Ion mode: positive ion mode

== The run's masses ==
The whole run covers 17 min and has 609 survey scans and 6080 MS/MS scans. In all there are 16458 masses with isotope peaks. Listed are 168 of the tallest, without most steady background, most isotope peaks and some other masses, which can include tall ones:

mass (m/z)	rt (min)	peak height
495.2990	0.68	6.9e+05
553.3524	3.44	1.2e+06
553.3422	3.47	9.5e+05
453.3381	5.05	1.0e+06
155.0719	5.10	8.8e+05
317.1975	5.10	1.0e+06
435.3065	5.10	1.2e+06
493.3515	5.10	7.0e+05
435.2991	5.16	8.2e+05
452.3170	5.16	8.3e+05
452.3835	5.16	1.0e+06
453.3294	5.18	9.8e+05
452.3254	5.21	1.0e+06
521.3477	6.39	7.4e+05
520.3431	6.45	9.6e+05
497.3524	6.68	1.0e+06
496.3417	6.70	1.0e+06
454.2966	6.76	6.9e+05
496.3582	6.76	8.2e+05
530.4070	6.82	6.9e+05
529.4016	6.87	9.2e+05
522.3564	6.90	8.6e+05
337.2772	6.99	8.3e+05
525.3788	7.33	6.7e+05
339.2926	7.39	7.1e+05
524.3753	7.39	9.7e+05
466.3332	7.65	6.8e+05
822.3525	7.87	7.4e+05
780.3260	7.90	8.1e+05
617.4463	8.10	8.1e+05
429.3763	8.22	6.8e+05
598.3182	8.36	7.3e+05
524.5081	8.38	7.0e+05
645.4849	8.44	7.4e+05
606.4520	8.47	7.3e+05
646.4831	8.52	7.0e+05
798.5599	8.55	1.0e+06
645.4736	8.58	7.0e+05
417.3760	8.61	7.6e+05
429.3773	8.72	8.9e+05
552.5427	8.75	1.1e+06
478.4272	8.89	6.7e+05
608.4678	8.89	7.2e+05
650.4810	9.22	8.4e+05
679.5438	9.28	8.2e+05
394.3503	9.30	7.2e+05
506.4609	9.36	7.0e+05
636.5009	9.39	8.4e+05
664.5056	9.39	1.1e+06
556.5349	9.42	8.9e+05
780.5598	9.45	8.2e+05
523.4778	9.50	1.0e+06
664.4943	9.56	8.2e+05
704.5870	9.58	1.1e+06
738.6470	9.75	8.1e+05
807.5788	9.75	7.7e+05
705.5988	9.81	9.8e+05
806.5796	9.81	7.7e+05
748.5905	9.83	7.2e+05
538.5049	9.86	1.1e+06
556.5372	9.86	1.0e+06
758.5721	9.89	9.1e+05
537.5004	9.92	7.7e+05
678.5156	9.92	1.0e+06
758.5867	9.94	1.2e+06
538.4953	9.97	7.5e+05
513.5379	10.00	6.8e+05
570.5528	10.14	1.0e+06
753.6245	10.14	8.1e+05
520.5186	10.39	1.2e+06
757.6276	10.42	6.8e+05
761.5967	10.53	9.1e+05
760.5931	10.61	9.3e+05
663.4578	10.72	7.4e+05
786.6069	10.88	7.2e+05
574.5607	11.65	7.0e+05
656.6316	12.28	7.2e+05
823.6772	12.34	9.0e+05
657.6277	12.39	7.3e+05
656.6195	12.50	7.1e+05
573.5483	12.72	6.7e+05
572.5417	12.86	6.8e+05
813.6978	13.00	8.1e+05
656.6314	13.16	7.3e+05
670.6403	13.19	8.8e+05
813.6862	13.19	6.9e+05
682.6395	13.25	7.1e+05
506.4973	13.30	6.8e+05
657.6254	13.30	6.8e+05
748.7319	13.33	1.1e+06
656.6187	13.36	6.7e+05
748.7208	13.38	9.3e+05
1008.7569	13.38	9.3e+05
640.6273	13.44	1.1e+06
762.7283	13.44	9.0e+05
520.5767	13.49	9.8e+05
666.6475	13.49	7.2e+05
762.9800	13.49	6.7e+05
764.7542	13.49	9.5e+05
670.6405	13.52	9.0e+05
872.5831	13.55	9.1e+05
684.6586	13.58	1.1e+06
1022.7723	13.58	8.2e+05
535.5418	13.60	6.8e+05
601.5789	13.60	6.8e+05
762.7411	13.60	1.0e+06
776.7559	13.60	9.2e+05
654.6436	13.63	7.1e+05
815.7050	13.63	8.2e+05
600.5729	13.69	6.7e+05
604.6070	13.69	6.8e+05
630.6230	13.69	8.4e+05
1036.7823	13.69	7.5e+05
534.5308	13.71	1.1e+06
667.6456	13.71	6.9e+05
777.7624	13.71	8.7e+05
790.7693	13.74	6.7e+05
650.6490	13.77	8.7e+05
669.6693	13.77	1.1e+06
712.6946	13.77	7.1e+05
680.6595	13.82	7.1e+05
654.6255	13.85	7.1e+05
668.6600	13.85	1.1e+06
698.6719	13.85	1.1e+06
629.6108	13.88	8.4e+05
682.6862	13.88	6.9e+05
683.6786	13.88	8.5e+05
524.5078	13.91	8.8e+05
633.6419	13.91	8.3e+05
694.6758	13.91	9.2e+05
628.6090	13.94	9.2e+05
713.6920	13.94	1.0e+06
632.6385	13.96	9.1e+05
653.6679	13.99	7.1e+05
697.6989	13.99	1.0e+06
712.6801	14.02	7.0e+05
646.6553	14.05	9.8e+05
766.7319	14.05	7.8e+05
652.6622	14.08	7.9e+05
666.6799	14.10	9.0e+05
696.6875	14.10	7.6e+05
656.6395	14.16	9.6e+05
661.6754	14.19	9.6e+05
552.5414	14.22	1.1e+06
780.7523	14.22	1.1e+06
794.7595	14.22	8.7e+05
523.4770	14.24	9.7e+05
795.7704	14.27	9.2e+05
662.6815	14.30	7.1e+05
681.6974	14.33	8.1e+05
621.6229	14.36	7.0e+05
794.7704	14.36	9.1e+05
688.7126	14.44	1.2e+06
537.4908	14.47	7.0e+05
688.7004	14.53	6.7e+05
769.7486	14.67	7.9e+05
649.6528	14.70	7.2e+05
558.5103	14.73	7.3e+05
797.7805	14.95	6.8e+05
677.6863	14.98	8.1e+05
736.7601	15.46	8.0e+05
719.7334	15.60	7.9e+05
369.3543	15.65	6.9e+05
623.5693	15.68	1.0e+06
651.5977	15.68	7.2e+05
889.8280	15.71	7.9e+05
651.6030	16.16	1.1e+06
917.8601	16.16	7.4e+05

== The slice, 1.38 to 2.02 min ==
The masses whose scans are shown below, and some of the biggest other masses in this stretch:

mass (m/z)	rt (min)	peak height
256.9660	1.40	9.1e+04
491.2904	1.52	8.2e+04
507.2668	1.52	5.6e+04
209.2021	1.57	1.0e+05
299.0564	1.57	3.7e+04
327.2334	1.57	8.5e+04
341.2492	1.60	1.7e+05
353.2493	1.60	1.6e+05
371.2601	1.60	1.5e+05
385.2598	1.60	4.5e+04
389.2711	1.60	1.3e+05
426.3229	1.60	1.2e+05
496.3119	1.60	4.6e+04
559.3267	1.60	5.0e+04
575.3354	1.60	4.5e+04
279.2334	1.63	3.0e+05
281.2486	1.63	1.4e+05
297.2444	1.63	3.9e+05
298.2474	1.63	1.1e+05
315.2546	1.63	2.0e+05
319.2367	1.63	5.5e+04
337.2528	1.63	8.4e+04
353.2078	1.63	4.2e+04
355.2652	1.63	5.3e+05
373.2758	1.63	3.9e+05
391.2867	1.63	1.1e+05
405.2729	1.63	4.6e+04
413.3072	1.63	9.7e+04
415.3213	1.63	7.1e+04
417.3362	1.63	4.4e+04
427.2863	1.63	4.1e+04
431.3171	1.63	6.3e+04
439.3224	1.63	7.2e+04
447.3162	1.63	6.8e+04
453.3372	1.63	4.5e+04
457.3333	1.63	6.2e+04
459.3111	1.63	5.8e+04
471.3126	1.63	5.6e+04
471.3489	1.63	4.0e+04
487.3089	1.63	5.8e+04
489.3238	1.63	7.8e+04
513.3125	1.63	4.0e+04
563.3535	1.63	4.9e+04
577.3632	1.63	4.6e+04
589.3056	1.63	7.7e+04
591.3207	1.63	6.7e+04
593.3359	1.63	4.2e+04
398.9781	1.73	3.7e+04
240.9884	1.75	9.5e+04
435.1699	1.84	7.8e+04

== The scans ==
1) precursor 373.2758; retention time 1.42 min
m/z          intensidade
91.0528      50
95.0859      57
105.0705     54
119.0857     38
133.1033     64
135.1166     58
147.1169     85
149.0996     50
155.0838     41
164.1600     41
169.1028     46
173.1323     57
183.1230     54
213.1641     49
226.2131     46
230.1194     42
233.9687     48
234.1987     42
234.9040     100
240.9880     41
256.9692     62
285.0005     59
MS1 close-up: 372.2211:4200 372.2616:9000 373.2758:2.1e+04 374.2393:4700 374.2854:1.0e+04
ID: Best ion formula, uncertain: C24H37O3+. Some main peaks are unassigned, so the spectrum may be mixed.

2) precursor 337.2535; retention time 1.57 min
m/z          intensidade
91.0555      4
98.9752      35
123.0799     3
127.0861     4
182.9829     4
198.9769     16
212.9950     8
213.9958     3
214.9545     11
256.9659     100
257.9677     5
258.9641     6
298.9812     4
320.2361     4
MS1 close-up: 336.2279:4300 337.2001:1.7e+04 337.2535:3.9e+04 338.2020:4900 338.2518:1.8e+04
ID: Best ion formula, uncertain: C24H33O+. Another ion of the same compound would help confirm this. Some main peaks are unassigned, so the spectrum may be mixed.

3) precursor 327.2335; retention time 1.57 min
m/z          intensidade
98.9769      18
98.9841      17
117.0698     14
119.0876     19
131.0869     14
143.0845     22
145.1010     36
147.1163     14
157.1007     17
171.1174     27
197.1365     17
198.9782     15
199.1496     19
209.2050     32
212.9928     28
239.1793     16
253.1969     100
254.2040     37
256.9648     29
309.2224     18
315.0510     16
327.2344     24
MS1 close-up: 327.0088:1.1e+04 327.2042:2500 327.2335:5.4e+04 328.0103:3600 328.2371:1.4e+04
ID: Ion formula C22H31O2+; adduct and structure open.
Peak formulas, by exact mass:
117.0698 C9H9+
131.0869 C10H11+
145.1010 C11H13+
147.1163 C11H15+
157.1007 C12H13+
171.1174 C13H15+
199.1496 C15H19+
239.1793 C18H23+ (C4H8O2 lost)
253.1969 C19H25+ (C3H6O2 lost)
254.2040 C19H26+•
309.2224 C22H29O+ (H2O lost)
327.2344 precursor

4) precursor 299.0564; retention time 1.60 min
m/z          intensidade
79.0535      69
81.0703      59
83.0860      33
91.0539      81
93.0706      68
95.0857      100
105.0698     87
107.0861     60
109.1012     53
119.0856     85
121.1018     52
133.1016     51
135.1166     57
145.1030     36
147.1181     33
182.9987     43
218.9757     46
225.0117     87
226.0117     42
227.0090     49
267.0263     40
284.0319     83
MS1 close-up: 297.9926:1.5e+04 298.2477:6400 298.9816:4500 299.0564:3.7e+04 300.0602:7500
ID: Small ions: 109.1012 C8H13+, 105.0698 C8H9+, 95.0857 C7H11+, 93.0706 C7H9+, 91.0539 C7H7+, 83.0860 C6H11+, 81.0703 C6H9+. Commonly read as 91.0539 (benzyl or tropylium), though other structures fit.

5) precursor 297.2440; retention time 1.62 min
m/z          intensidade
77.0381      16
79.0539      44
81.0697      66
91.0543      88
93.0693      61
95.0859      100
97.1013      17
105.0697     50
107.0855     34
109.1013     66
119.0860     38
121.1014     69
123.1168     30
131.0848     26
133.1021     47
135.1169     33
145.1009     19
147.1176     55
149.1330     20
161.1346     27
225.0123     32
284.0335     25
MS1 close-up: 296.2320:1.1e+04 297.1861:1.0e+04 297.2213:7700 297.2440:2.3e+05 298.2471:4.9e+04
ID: Tentatively the lipid FA 18:2;O (C18H32O3, [M+H]+).
Peak formulas, by exact mass:
77.0381 C6H5+
79.0539 C6H7+
81.0697 C6H9+
91.0543 C7H7+
93.0693 C7H9+
95.0859 C7H11+
97.1013 C7H13+
105.0697 C8H9+
107.0855 C8H11+
109.1013 C8H13+
119.0860 C9H11+
121.1014 C9H13+
123.1168 C9H15+
133.1021 C10H13+
135.1169 C10H15+
145.1009 C11H13+
147.1176 C11H15+
149.1330 C11H17+

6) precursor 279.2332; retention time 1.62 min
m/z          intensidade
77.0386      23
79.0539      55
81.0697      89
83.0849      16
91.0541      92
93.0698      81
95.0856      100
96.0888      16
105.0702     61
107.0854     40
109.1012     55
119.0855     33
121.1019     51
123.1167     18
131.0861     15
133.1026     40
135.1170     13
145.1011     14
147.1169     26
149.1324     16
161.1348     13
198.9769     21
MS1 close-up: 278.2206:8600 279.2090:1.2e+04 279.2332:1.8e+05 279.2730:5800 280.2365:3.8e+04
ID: Appears at about the same time as scan 5, and the two masses fit one molecule, C18H32O3, as [M+H]+ there and [M+H-H2O]+ here. That would make the ion C18H31O2+.
Peak formulas, by exact mass:
77.0386 C6H5+
79.0539 C6H7+
81.0697 C6H9+
83.0849 C6H11+
91.0541 C7H7+
93.0698 C7H9+
95.0856 C7H11+
105.0702 C8H9+
107.0854 C8H11+
109.1012 C8H13+
119.0855 C9H11+
121.1019 C9H13+
123.1167 C9H15+
131.0861 C10H11+
133.1026 C10H13+
135.1170 C10H15+
145.1011 C11H13+
147.1169 C11H15+
149.1324 C11H17+

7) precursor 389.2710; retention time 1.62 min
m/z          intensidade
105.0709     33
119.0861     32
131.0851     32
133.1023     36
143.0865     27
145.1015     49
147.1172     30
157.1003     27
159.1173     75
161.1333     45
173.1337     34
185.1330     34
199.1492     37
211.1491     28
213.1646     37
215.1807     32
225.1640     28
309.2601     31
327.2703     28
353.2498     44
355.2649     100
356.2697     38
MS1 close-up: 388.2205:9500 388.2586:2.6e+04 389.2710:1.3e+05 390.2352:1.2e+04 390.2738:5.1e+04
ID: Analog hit: 12-Ketolithocholic acid | CC(CCC(=O)O)C1CCC2C3CCC4CC(O)CCC4(C)C3CC(=O)C12C | [M+H-H2O]+ | delta +15.9949 | +O. Ion formula C24H37O4+. Suggests an extra oxygen (hydroxylated or oxidized form). Treat the relationship as a lead only.
Peak formulas, by exact mass:
105.0709 C8H9+
119.0861 C9H11+
131.0851 C10H11+
133.1023 C10H13+
143.0865 C11H11+
145.1015 C11H13+
147.1172 C11H15+
159.1173 C12H15+
161.1333 C12H17+
173.1337 C13H17+
185.1330 C14H17+
199.1492 C15H19+
211.1491 C16H19+
213.1646 C16H21+
215.1807 C16H23+
225.1640 C17H21+
309.2601 C23H33+ (CH4O4 lost)
327.2703 C23H35O+ (CH2O3 lost)
353.2498 C24H33O2+ (2 H2O lost)

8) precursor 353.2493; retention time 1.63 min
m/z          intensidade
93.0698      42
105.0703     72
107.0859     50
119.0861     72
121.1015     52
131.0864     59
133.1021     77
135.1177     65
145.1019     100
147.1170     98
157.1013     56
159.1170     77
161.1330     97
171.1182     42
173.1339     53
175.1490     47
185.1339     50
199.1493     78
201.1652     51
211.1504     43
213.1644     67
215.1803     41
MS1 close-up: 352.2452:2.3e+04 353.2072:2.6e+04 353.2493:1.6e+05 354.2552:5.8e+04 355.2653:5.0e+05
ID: Appears at about the same time as scan 7, and together they fit one molecule, C24H36O4, as [M+H]+ there and [M+H-2H2O]+ here. The ion is then C24H33O2+.
Peak formulas, by exact mass:
93.0698 C7H9+
105.0703 C8H9+
107.0859 C8H11+
119.0861 C9H11+
121.1015 C9H13+
131.0864 C10H11+
133.1021 C10H13+
135.1177 C10H15+
145.1019 C11H13+
147.1170 C11H15+
157.1013 C12H13+
159.1170 C12H15+
161.1330 C12H17+
171.1182 C13H15+
173.1339 C13H17+
175.1490 C13H19+
185.1339 C14H17+
199.1493 C15H19+
201.1652 C15H21+
213.1644 C16H21+
215.1803 C16H23+

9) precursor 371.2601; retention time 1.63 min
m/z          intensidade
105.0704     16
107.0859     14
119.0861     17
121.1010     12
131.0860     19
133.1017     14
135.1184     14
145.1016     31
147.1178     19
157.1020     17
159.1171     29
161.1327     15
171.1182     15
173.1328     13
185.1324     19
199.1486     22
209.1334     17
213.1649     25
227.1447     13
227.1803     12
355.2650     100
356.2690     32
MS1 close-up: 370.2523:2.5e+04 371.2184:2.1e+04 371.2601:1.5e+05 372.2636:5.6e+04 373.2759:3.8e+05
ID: Comes out with scan 7, and together they fit one molecule, C24H36O4, as [M+H]+ there and [M+H-H2O]+ here. So this ion is probably C24H35O3+.
Peak formulas, by exact mass:
105.0704 C8H9+
107.0859 C8H11+
119.0861 C9H11+
121.1010 C9H13+
131.0860 C10H11+
133.1017 C10H13+
135.1184 C10H15+
145.1016 C11H13+
147.1178 C11H15+
157.1020 C12H13+
159.1171 C12H15+
161.1327 C12H17+
171.1182 C13H15+
173.1328 C13H17+
185.1324 C14H17+
199.1486 C15H19+
209.1334 C16H17+
213.1649 C16H21+
227.1447 C16H19O+
227.1803 C17H23+

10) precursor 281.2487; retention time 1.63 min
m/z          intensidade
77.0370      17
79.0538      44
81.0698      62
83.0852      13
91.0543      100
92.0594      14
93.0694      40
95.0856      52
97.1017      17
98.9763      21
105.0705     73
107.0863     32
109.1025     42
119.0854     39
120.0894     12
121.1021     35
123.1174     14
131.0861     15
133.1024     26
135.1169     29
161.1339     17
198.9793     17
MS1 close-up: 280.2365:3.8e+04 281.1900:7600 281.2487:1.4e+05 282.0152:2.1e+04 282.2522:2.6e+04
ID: Ion formula C18H33O2+; adduct and structure open.
Peak formulas, by exact mass:
79.0538 C6H7+
81.0698 C6H9+
83.0852 C6H11+
91.0543 C7H7+
93.0694 C7H9+
95.0856 C7H11+
97.1017 C7H13+
105.0705 C8H9+
107.0863 C8H11+
109.1025 C8H13+
119.0854 C9H11+
121.1021 C9H13+
123.1174 C9H15+
131.0861 C10H11+
133.1024 C10H13+
135.1169 C10H15+

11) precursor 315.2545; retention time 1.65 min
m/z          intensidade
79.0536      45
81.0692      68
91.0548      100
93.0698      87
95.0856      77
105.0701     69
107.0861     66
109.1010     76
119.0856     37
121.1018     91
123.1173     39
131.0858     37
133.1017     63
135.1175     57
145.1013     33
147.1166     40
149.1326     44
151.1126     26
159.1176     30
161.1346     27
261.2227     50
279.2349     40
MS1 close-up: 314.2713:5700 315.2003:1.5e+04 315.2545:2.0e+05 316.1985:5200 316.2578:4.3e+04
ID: C18H35O4+; most likely C18H34O4 as [M+H]+. No structure assigned.
Structure candidates for C18H34O4 [M+H]+, most likely first:
18-hydroxy-(9,10)-epoxy-octadecanoate, O=C(O)CCCCCCCC1OC1CCCCCCCCO: 11%
none of these: 89%
Peak formulas, by exact mass:
79.0536 C6H7+
81.0692 C6H9+
91.0548 C7H7+
93.0698 C7H9+
95.0856 C7H11+
105.0701 C8H9+
107.0861 C8H11+
109.1010 C8H13+
119.0856 C9H11+
121.1018 C9H13+
123.1173 C9H15+
131.0858 C10H11+
133.1017 C10H13+
135.1175 C10H15+
145.1013 C11H13+
147.1166 C11H15+
149.1326 C11H17+
151.1126 C10H15O+
159.1176 C12H15+
261.2227 C18H29O+ (3 H2O lost)

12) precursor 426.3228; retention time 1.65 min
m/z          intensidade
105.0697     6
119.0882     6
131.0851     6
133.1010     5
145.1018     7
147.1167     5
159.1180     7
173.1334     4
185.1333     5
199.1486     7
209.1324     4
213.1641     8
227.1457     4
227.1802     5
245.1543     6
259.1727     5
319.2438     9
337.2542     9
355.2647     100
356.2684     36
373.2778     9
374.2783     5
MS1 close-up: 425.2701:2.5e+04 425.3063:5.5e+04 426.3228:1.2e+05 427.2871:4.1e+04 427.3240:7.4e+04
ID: Small ions: 159.1180 C12H15+, 145.1018 C11H13+, 105.0697 C8H9+.

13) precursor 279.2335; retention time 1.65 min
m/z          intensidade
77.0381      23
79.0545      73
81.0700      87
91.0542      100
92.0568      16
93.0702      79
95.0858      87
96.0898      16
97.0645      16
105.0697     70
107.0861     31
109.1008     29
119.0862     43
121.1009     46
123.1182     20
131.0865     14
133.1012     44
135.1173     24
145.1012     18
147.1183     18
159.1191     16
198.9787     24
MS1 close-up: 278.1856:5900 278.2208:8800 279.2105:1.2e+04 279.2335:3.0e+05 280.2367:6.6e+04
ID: Comes out with scan 5, and the two masses fit one molecule, C18H32O3, as [M+H]+ there and [M+H-H2O]+ here. So this ion is probably C18H31O2+.
Peak formulas, by exact mass:
77.0381 C6H5+
79.0545 C6H7+
81.0700 C6H9+
91.0542 C7H7+
93.0702 C7H9+
95.0858 C7H11+
97.0645 C6H9O+
105.0697 C8H9+
107.0861 C8H11+
109.1008 C8H13+
119.0862 C9H11+
121.1009 C9H13+
123.1182 C9H15+
131.0865 C10H11+
133.1012 C10H13+
135.1173 C10H15+
145.1012 C11H13+
147.1183 C11H15+

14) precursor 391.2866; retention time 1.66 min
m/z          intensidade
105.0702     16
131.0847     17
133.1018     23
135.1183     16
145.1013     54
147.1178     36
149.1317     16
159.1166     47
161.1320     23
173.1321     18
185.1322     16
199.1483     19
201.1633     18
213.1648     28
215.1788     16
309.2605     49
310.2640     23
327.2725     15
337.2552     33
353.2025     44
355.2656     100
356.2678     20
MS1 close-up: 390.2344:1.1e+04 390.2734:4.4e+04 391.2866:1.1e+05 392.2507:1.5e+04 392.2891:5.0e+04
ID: [M+H]+ of C24H38O4. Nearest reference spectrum 12-Ketolithocholic acid, CC(CCC(=O)O)C1CCC2C3CCC4CC(O)CCC4(C)C3CC(=O)C12C; the fit is partial, so an isomer is as likely.
Peak formulas, by exact mass:
105.0702 C8H9+
133.1018 C10H13+
135.1183 C10H15+
145.1013 C11H13+
147.1178 C11H15+
159.1166 C12H15+
161.1320 C12H17+
173.1321 C13H17+
185.1322 C14H17+
199.1483 C15H19+
201.1633 C15H21+
213.1648 C16H21+
215.1788 C16H23+
309.2605 C23H33+
337.2552 C24H33O+ (3 H2O lost)
355.2656 C24H35O2+ (2 H2O lost)

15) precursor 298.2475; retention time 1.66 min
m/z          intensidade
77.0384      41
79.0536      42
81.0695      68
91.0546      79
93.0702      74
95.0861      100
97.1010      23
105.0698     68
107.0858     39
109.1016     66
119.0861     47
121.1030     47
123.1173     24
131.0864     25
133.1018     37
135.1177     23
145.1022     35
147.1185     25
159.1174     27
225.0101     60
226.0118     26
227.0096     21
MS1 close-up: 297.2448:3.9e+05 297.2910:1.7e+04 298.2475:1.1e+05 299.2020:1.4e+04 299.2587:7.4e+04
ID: Best ion formula, uncertain: C18H33O3+. What was isolated is the M+1 isotope of that ion.

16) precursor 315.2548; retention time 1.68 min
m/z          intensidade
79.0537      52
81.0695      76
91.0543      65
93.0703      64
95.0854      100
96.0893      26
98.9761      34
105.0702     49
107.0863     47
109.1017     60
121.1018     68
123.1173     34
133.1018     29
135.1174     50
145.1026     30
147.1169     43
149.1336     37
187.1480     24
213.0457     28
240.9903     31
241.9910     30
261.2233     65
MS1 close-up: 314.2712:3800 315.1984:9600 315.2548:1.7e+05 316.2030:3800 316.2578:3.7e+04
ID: C18H35O4+; most likely C18H34O4 as [M+H]+. No structure assigned.
Peak formulas, by exact mass:
79.0537 C6H7+
81.0695 C6H9+
91.0543 C7H7+
93.0703 C7H9+
95.0854 C7H11+
105.0702 C8H9+
107.0863 C8H11+
109.1017 C8H13+
121.1018 C9H13+
123.1173 C9H15+
133.1018 C10H13+
135.1174 C10H15+
145.1026 C11H13+
147.1169 C11H15+
149.1336 C11H17+
261.2233 C18H29O+ (3 H2O lost)

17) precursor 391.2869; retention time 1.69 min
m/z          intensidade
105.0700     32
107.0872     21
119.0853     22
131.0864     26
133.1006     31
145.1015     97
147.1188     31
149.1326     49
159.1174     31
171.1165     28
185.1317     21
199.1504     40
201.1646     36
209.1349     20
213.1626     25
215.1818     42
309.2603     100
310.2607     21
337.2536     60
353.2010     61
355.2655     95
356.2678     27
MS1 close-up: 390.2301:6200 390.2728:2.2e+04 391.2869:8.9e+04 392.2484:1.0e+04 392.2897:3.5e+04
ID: Tentative: 12-Ketolithocholic acid (C24H38O4, [M+H]+), CC(CCC(=O)O)C1CCC2C3CCC4CC(O)CCC4(C)C3CC(=O)C12C, or a close isomer.
Peak formulas, by exact mass:
105.0700 C8H9+
119.0853 C9H11+
131.0864 C10H11+
133.1006 C10H13+
145.1015 C11H13+
149.1326 C11H17+
159.1174 C12H15+
171.1165 C13H15+
201.1646 C15H21+
309.2603 C23H33+
337.2536 C24H33O+ (3 H2O lost)
355.2655 C24H35O2+ (2 H2O lost)

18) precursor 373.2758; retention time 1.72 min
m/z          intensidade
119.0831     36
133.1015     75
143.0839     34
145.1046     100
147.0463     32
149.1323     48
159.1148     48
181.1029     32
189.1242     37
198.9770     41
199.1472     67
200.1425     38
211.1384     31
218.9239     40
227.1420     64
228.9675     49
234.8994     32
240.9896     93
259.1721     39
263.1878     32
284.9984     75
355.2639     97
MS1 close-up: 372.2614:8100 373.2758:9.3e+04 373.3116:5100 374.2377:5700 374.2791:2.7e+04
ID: Best ion formula, uncertain: C24H37O3+. Some main peaks are unassigned, so the spectrum may be mixed.

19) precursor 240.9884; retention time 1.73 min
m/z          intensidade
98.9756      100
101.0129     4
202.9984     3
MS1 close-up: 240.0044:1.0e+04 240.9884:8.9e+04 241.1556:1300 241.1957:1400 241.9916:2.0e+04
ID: Reads as inorganic or metal-containing ion.

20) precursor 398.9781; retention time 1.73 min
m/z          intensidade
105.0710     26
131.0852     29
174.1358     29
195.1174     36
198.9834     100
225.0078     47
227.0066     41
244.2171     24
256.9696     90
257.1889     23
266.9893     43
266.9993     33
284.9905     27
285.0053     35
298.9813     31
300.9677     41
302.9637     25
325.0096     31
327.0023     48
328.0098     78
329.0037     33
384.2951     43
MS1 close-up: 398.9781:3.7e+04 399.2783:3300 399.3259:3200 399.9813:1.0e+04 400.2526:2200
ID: Small ions: 105.0710 C8H9+.

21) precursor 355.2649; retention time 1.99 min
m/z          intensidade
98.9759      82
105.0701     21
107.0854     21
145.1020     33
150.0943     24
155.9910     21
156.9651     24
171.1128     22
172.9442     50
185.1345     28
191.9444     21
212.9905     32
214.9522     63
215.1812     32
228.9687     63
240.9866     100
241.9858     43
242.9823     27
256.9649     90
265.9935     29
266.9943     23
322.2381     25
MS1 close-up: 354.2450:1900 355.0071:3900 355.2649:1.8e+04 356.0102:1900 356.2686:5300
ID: This mass peaks at the same time as that of scan 14, and together they fit one molecule, C24H38O4, as [M+H]+ there and [M+H-2H2O]+ here. So this ion is probably C24H35O2+.

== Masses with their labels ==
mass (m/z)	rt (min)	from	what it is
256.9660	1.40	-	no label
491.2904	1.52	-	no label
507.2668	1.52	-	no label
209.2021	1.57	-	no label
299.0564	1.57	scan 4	no label
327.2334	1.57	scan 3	C22H31O2+
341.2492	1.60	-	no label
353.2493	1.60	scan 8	probably C24H33O2+
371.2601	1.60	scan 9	C24H35O3+
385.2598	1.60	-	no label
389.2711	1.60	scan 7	C24H37O4+
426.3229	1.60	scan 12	no label
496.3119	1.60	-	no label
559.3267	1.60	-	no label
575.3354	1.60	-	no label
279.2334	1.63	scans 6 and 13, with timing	probably [M+H-H2O]+ of the molecule that gives 297.2444 (tentatively FA 18:2;O)
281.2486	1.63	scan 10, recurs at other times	C18H33O2+ (perhaps background, or a peak's tail)
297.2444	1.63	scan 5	tentatively FA 18:2;O, C18H32O3 [M+H]+
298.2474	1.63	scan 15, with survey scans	probably an isotope peak of 297.2444
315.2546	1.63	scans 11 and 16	probably C18H34O4 [M+H]+
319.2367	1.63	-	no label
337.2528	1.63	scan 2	tentatively C24H33O+ (the spectrum may be mixed)
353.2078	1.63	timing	probably [M+K]+ of the molecule that gives 315.2546 (C18H34O4)
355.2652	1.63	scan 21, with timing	probably [M+H-2H2O]+ of the molecule that gives 391.2867 (tentatively 12-Ketolithocholic acid or an isomer)
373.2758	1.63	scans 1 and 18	tentatively C24H37O3+ (the spectrum may be mixed)
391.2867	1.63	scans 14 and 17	tentatively 12-Ketolithocholic acid or an isomer, C24H38O4 [M+H]+
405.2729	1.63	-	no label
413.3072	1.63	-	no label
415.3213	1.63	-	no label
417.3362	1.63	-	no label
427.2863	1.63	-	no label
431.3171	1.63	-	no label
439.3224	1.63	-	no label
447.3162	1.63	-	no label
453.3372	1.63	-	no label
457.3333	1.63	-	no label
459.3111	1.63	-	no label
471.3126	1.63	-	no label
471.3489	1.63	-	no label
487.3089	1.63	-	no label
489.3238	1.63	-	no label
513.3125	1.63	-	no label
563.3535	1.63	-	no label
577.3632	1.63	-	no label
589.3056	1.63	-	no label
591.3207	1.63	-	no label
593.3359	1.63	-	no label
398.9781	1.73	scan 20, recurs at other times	no label (perhaps background, or a peak's tail)
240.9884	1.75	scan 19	probably an inorganic or metal-containing ion
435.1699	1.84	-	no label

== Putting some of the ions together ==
- At 1.63 min, 2 masses probably come from one molecule, tentatively FA 18:2;O (C18H32O3): 297.2444 [M+H]+ and 279.2334 [M+H-H2O]+.
- At 1.63 min, 2 masses probably come from one molecule, tentatively 12-Ketolithocholic acid or an isomer (C24H38O4): 391.2867 [M+H]+ and 355.2652 [M+H-2H2O]+.
- At 1.63 min, 2 masses probably come from one molecule, C18H34O4: 315.2546 [M+H]+ and 353.2078 [M+K]+.